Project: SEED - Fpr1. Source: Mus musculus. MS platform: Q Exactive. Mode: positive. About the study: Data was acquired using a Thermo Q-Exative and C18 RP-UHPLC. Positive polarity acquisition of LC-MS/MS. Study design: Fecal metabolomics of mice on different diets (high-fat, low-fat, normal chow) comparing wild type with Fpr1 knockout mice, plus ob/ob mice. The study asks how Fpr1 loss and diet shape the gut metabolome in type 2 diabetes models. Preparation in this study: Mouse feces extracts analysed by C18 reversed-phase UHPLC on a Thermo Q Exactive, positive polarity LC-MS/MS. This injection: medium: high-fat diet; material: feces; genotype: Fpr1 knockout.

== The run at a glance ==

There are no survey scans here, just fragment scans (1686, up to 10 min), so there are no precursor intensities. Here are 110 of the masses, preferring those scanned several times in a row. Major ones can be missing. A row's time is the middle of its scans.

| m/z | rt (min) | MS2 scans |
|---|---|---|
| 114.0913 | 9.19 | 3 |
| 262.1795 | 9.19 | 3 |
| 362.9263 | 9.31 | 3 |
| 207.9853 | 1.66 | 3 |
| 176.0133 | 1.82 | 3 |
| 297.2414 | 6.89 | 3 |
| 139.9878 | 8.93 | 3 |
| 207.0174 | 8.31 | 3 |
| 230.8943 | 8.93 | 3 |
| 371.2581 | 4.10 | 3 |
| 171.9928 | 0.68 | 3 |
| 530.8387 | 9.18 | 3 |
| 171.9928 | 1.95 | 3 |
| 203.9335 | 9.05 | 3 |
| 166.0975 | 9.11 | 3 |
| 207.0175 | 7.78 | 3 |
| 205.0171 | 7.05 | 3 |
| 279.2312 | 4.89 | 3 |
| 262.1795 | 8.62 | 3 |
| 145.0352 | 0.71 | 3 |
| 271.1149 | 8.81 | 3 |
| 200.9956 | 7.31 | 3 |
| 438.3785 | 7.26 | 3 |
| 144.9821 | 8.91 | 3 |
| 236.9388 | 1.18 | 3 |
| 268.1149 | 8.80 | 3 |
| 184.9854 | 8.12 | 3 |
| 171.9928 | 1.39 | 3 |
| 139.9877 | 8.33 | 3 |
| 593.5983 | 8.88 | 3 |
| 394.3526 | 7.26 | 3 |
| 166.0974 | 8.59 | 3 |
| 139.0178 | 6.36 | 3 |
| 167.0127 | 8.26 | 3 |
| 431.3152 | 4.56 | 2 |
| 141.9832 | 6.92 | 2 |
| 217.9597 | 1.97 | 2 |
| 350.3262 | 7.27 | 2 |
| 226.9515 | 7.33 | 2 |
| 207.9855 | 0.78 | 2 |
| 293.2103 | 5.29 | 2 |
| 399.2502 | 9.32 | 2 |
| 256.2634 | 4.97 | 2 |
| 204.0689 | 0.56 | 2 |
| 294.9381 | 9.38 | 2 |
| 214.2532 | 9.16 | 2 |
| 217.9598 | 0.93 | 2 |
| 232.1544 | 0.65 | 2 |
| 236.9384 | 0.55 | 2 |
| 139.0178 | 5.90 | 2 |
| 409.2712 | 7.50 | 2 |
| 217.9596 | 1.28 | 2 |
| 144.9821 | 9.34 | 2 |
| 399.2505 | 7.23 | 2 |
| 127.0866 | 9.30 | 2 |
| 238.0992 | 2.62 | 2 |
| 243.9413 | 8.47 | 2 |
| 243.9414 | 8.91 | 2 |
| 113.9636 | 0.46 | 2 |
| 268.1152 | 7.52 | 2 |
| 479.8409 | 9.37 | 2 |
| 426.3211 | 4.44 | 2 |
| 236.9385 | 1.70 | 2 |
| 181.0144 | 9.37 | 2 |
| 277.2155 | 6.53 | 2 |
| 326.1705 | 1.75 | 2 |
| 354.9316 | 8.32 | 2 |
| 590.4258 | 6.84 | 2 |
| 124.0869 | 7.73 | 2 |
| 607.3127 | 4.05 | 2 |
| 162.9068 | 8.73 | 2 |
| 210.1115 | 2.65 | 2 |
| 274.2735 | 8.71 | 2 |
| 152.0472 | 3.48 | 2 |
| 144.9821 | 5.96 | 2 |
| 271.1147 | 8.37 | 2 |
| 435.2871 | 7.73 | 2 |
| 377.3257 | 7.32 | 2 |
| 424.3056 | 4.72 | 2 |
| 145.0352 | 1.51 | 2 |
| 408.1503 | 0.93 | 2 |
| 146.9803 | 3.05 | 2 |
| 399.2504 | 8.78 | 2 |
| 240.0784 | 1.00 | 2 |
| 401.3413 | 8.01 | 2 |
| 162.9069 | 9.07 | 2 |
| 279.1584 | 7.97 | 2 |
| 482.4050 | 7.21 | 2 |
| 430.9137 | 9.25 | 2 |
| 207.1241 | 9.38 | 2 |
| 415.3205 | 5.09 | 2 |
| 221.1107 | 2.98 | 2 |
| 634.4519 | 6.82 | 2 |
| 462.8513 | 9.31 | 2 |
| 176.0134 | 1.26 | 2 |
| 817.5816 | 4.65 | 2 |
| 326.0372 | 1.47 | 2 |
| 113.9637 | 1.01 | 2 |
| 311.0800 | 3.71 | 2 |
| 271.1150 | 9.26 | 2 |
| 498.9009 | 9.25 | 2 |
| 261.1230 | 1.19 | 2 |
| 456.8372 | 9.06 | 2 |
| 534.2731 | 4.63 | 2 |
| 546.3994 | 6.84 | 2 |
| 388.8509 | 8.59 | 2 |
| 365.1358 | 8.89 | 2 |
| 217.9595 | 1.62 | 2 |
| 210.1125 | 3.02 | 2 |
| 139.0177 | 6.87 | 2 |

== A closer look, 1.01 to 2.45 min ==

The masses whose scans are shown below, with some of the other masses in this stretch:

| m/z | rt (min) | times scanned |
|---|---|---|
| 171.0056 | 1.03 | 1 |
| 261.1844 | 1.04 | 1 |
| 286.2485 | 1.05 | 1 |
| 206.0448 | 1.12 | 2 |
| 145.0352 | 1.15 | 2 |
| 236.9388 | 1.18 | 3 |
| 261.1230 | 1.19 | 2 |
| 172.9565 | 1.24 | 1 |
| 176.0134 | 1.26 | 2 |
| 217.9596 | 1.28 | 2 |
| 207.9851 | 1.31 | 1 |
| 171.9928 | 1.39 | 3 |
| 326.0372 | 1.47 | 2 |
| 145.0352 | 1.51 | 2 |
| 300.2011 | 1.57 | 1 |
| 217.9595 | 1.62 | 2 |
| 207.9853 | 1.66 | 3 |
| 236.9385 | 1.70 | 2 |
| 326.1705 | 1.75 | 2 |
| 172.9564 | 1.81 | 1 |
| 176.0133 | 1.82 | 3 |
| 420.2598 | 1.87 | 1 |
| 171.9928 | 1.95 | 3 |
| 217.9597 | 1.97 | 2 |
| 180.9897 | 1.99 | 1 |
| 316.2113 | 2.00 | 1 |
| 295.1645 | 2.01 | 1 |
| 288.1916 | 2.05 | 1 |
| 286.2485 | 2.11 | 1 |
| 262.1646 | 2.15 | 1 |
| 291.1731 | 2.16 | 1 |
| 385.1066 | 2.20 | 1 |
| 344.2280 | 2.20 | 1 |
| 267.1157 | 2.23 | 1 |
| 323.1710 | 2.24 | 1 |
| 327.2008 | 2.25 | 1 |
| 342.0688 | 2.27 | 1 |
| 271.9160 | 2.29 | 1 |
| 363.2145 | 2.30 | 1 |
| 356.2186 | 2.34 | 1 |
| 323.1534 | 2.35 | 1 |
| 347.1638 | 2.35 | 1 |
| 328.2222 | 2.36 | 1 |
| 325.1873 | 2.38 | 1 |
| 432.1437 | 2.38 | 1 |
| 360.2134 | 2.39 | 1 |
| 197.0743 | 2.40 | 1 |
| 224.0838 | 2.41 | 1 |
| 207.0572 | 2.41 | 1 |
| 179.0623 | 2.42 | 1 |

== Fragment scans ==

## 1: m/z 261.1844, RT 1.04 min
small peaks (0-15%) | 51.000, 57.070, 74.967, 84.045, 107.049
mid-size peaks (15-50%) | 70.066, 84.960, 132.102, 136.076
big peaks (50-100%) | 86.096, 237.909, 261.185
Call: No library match. No formula scored well. Small ions: 86.096 C5H12N+, 70.066 C4H8N+, 57.070 C4H9+. Commonly read as 86.096 (leucine or isoleucine immonium), 70.066 (proline immonium), though other structures fit.

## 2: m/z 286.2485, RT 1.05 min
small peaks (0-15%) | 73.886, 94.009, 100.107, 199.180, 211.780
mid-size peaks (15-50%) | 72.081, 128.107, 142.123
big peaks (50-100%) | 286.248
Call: Likely formula C15H31N3O2 ([M+H]+, ion C15H32N3O2+).
Peak formulas, by exact mass: 72.081 C4H10N+ | 128.107 C7H14NO+ | 142.123 C8H16NO+ | 199.180 C11H23N2O+ (C4H9NO lost) | 286.248 precursor

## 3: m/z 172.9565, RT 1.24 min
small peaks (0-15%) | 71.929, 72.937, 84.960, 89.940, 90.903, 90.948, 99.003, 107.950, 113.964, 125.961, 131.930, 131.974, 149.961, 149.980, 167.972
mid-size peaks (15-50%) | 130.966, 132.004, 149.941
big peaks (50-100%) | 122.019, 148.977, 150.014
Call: Likely inorganic or metal-containing ion. This scan alone may not settle the call.

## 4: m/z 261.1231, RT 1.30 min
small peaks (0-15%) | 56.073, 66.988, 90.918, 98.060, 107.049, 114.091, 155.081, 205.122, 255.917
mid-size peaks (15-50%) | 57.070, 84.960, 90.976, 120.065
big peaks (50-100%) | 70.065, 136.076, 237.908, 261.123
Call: [M+H]+ of C14H16N2O3: cyclo(tyrosyl-prolyl), O=C1NC(Cc2ccc(O)cc2)C(=O)N2CCCC12, or an isomer much like it. Class: Carboxylic acids and derivatives.
Peak formulas, by exact mass: 57.070 C4H9+ | 70.065 C4H8N+ | 98.060 C5H8NO+ | 107.049 C7H7O+ | 114.091 C6H12NO+ | 120.065 C4H10NO3+ | 136.076 C8H10NO+ | 155.081 C7H11N2O2+ | 205.122 C13H17O2+ (CN2O lost) | 261.123 precursor

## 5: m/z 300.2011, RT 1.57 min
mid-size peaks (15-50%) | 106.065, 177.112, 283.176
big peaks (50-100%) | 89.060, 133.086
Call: [M+NH4]+ of C12H26O7; best candidate, uncertain: Hexaethylene glycol, OCCOCCOCCOCCOCCOCCO. Class: Organooxygen compounds.
Peak formulas, by exact mass: 89.060 C4H9O2+ | 133.086 C6H13O3+ | 283.176 C12H27O7+ (NH3 lost)
Candidates for C12H26O7 [M+NH4]+, with the chance of each: Hexaethylene glycol, OCCOCCOCCOCCOCCOCCO: 0.55 | not listed: 0.45

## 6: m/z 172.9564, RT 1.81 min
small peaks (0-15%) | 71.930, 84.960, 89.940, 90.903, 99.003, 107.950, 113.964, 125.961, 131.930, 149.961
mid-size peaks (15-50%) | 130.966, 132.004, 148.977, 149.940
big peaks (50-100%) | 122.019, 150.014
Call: Likely inorganic or metal-containing ion. This scan alone may not settle the call.

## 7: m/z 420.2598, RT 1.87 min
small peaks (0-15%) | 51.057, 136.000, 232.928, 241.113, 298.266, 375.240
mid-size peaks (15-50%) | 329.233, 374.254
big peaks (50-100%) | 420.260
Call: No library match. Ranked ion formulas (unconfirmed): C21H42NO3S2+ 0.12. Precursor loses CH3NO to 375.240, CH2O2 to 374.254.

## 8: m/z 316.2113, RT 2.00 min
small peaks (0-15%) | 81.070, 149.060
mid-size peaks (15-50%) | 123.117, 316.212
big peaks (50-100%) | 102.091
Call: Likely formula C16H29NO5 ([M+H]+, ion C16H30NO5+). Class: Fatty Acyls.
Peak formulas, by exact mass: 81.070 C6H9+ | 102.091 C5H12NO+ | 123.117 C9H15+ | 149.060 C9H9O2+ | 316.212 precursor
Candidates for C16H29NO5 [M+H]+, with the chance of each: COC(=O)CCC(=O)OCCN1C(C)(C)CC(O)CC1(C)C: 0.11 | CC1(C)CC(OC(=O)CCCC(=O)O)CC(C)(C)N1CCO (in silico): 0.03 | COC(=O)CCC(=O)OC1CC(C)(C)N(CCO)C(C)(C)C1 (in silico): 0.03 | not listed: 0.83

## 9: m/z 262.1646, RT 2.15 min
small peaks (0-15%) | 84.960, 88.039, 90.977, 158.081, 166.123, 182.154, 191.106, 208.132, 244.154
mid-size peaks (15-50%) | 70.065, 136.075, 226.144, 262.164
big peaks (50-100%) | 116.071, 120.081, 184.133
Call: Likely formula C12H23NO5 ([M+H]+, ion C12H24NO5+).
Peak formulas, by exact mass: 70.065 C4H8N+ | 88.039 C3H6NO2+ | 116.071 C5H10NO2+ | 120.081 C8H10N+ | 136.075 C8H10NO+ | 158.081 C7H12NO3+ | 166.123 C10H16NO+ | 182.154 C11H20NO+ (CH4O4 lost) | 184.133 C10H18NO2+ (C2H6O3 lost) | 191.106 C12H15O2+ | 226.144 C12H20NO3+ (2 H2O lost) | 244.154 C12H22NO4+ (H2O lost) | 262.164 precursor

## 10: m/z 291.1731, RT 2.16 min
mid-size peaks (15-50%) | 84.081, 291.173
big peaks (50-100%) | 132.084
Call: Likely formula C13H26N2O3S ([M+H]+, ion C13H27N2O3S+). Class: Carboxylic acids and derivatives.
Peak formulas, by exact mass: 84.081 C5H10N+ | 132.084 C6H14NS+ | 291.173 precursor

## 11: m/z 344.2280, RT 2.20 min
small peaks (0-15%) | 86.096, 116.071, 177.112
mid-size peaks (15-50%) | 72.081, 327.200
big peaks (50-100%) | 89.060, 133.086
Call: [M+NH4]+ of C14H30O8: heptaethylene glycol, OCCOCCOCCOCCOCCOCCOCCO. Class: Organooxygen compounds.
Peak formulas, by exact mass: 89.060 C4H9O2+ from *CCOCCO | 133.086 C6H13O3+ from *CCOCCOCCO | 177.112 C8H17O4+ from *CCOCCOCCOCCO
Candidates for C14H30O8 [M+NH4]+, with the chance of each: heptaethylene glycol, OCCOCCOCCOCCOCCOCCOCCO: 0.93 | not listed: 0.07

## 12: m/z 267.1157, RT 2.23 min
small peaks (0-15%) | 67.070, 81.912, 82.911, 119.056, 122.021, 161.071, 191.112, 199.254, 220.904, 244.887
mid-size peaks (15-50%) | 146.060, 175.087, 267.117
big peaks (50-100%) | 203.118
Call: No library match. Ranked ion formulas (unconfirmed): C13H19N2O2S+ 0.10.

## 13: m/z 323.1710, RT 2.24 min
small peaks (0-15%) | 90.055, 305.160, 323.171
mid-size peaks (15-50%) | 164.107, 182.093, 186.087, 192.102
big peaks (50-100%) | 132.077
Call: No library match. Ranked ion formulas (unconfirmed): C15H23N4O4+ 0.85. The first would be C15H22N4O4 as [M+H]+. Assuming C15H23N4O4+: assigned product ions: 305.160 C15H21N4O3+, 192.102 C11H14NO2+, 186.087 C7H12N3O3+, 182.093 C8H12N3O2+, 164.107 C10H14NO+, 132.077 C4H10N3O2+, 90.055 C3H8NO2+.

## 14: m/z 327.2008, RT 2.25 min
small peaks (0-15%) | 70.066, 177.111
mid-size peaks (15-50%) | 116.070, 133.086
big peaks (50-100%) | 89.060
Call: Appears at about the same time as scan 11, and together they fit one molecule, C14H30O8, as [M+NH4]+ there and [M+H]+ here. [M+H]+ of C14H30O8: heptaethylene glycol, OCCOCCOCCOCCOCCOCCOCCO. Class: Organooxygen compounds.
Peak formulas, by exact mass: 89.060 C4H9O2+ from *CCOCCO | 133.086 C6H13O3+ from *CCOCCOCCO | 177.111 C8H17O4+ from *CCOCCOCCOCCO
Candidates for C14H30O8 [M+H]+, with the chance of each: heptaethylene glycol, OCCOCCOCCOCCOCCOCCOCCO: 0.97 | not listed: 0.03

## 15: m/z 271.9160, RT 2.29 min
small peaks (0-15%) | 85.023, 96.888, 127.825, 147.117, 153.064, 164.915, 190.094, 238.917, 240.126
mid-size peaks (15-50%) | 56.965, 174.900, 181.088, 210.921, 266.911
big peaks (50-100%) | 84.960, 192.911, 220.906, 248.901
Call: Likely inorganic or metal-containing ion.

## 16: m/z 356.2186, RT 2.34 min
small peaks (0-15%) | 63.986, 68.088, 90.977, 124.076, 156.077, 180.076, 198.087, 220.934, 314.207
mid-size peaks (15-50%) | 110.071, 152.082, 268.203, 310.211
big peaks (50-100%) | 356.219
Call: [M+H]+ of C17H29N3O5; best candidate, uncertain: N(alpha)-acetyl-N(tele)-(1,4-dihydroxynonan-3-yl)-histidine, CCCCCC(O)C(CCO)n1cnc(CC(NC(C)=O)C(=O)O)c1. Class: Carboxylic acids and derivatives.
Peak formulas, by exact mass: 110.071 C5H8N3+ | 124.076 C7H10NO+ | 152.082 C7H10N3O+ | 156.077 C6H10N3O2+ | 198.087 C8H12N3O3+ | 268.203 C14H26N3O2+ (C3H4O3 lost) | 314.207 C15H28N3O4+ (C2H2O lost) | 356.219 precursor
Candidates for C17H29N3O5 [M+H]+, with the chance of each: N(alpha)-acetyl-N(tele)-(1,4-dihydroxynonan-3-yl)-histidine, CCCCCC(O)C(CCO)n1cnc(CC(NC(C)=O)C(=O)O)c1: 0.56 | not listed: 0.44

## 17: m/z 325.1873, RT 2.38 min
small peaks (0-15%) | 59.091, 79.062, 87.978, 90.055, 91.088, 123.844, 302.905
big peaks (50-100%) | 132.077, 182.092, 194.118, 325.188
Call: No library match. Ranked ion formulas (unconfirmed): C15H25N4O4+ 0.52. The first would be C15H24N4O4 as [M+H]+. Assuming C15H25N4O4+: assigned ions: 194.118 C11H16NO2+, 182.092 C8H12N3O2+, 132.077 C4H10N3O2+, 90.055 C3H8NO2+.

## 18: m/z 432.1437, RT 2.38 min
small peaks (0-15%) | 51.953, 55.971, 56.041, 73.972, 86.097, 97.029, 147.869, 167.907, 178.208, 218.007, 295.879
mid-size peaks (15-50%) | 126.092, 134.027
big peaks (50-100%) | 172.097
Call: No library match. Ranked ion formulas (unconfirmed): C17H26N3O8S+ 0.27. Small ions: 172.097 C8H14NO3+, 126.092 C7H12NO+, 97.029 C5H5O2+, 86.097 C5H12N+.

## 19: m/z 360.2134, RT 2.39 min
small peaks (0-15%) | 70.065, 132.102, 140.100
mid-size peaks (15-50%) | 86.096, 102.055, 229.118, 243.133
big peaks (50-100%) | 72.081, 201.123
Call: Likely formula C16H29N3O6 ([M+H]+, ion C16H30N3O6+).
Peak formulas, by exact mass: 70.065 C4H8N+ | 72.081 C4H10N+ | 86.096 C5H12N+ | 102.055 C4H8NO2+ | 132.102 C6H14NO2+ | 201.123 C9H17N2O3+ | 229.118 C10H17N2O4+

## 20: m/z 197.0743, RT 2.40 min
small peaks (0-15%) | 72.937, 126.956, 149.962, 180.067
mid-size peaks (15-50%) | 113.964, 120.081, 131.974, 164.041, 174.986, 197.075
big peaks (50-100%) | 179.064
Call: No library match. No formula scored well. Precursor loses H2O to 179.064. Small ions: 120.081 C8H10N+. Commonly read as 120.081 (phenylalanine immonium), though other structures fit.

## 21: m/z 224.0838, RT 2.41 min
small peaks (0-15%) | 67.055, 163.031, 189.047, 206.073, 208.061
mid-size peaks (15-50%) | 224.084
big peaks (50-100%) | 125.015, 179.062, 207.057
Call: Formula C12H14ClNO, ion [M+H]+. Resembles Norketamine (NC1(c2ccccc2Cl)CCCCC1=O) but not peak for peak; possibly an isomer. Belongs to Benzenoids / Benzene and substituted derivatives.
Peak formulas, by exact mass: 67.055 C5H7+ | 125.015 C7H6Cl+ (C5H9NO lost) | 163.031 C10H8Cl+ (C2H7NO lost) | 179.062 C11H12Cl+ (CH3NO lost) | 189.047 C12H10Cl+ (H2O + NH3 lost) | 206.073 C12H13ClN+ (H2O lost) | 207.057 C12H12ClO+ (NH3 lost) | 224.084 precursor

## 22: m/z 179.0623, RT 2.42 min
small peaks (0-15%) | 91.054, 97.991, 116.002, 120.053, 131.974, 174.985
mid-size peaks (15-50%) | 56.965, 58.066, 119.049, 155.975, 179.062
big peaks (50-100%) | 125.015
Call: Ion formula C11H12Cl+; adduct and structure open. May be an in-source fragment.
Peak formulas, by exact mass: 91.054 C7H7+ (C4H5Cl lost) | 125.015 C7H6Cl+ (C4H6 lost) | 179.062 precursor

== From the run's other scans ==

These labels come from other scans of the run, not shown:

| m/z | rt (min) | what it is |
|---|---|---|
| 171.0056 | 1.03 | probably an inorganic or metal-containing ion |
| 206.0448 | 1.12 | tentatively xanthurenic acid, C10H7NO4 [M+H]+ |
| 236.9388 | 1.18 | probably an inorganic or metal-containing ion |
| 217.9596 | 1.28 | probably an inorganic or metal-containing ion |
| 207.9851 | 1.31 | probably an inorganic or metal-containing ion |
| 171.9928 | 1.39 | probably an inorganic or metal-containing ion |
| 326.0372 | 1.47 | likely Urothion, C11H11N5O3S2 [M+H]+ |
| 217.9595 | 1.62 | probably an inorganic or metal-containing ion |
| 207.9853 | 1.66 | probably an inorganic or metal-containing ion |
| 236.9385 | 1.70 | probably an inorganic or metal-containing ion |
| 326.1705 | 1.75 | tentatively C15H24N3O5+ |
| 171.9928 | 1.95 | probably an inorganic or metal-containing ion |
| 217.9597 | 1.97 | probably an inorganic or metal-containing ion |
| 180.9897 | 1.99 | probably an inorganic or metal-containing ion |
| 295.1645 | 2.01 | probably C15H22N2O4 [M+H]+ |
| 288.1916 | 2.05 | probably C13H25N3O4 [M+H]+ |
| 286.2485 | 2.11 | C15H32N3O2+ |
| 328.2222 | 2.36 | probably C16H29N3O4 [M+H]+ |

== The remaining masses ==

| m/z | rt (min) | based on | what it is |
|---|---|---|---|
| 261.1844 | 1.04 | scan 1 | unassigned |
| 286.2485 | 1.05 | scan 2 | probably C15H31N3O2 [M+H]+ |
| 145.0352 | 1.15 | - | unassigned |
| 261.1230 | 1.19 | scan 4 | cyclo(tyrosyl-prolyl) or an isomer, C14H16N2O3 [M+H]+ |
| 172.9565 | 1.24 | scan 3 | probably an inorganic or metal-containing ion |
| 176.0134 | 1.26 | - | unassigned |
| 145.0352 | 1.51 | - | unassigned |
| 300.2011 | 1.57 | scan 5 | tentatively Hexaethylene glycol, C12H26O7 [M+NH4]+, usually a lab contaminant |
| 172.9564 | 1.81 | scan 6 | probably an inorganic or metal-containing ion |
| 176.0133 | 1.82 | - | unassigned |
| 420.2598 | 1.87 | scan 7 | unassigned |
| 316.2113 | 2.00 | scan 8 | probably C16H29NO5 [M+H]+ |
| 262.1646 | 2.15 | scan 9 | probably C12H23NO5 [M+H]+ |
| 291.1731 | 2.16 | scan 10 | probably C13H26N2O3S [M+H]+ |
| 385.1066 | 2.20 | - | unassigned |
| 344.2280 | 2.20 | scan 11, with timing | probably [M+NH4]+ of the molecule that gives 327.2008 (heptaethylene glycol), usually a lab contaminant |
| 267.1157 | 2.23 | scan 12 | unassigned |
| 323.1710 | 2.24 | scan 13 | unassigned |
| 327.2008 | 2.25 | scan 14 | heptaethylene glycol, C14H30O8 [M+H]+, usually a lab contaminant |
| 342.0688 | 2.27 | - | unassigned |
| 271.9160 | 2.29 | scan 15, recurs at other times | probably an inorganic or metal-containing ion (perhaps background, or a peak's tail) |
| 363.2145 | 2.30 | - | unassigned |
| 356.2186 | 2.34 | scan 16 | tentatively N(alpha)-acetyl-N(tele)-(1,4-dihydroxynonan-3-yl)-histidine, C17H29N3O5 [M+H]+ |
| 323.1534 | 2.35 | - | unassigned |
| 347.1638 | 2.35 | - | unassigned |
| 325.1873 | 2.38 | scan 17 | unassigned |
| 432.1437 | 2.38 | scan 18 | unassigned |
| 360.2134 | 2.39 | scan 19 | probably C16H29N3O6 [M+H]+ |
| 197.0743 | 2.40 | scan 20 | unassigned |
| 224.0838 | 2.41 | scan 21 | tentatively Norketamine or an isomer, C12H14ClNO [M+H]+ |
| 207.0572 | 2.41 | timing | probably [M+H-NH3]+ of the molecule that gives 224.0838 (tentatively Norketamine or an isomer) |
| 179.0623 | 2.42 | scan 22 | probably C11H12Cl+ |

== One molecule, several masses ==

- At 2.25 min, 2 masses probably come from one molecule, heptaethylene glycol (C14H30O8), usually a lab contaminant: 327.2008 [M+H]+ and 344.2280 [M+NH4]+.
- At 2.41 min, 2 masses probably come from one molecule, tentatively Norketamine or an isomer (C12H14ClNO): 224.0838 [M+H]+ and 207.0572 [M+H-NH3]+.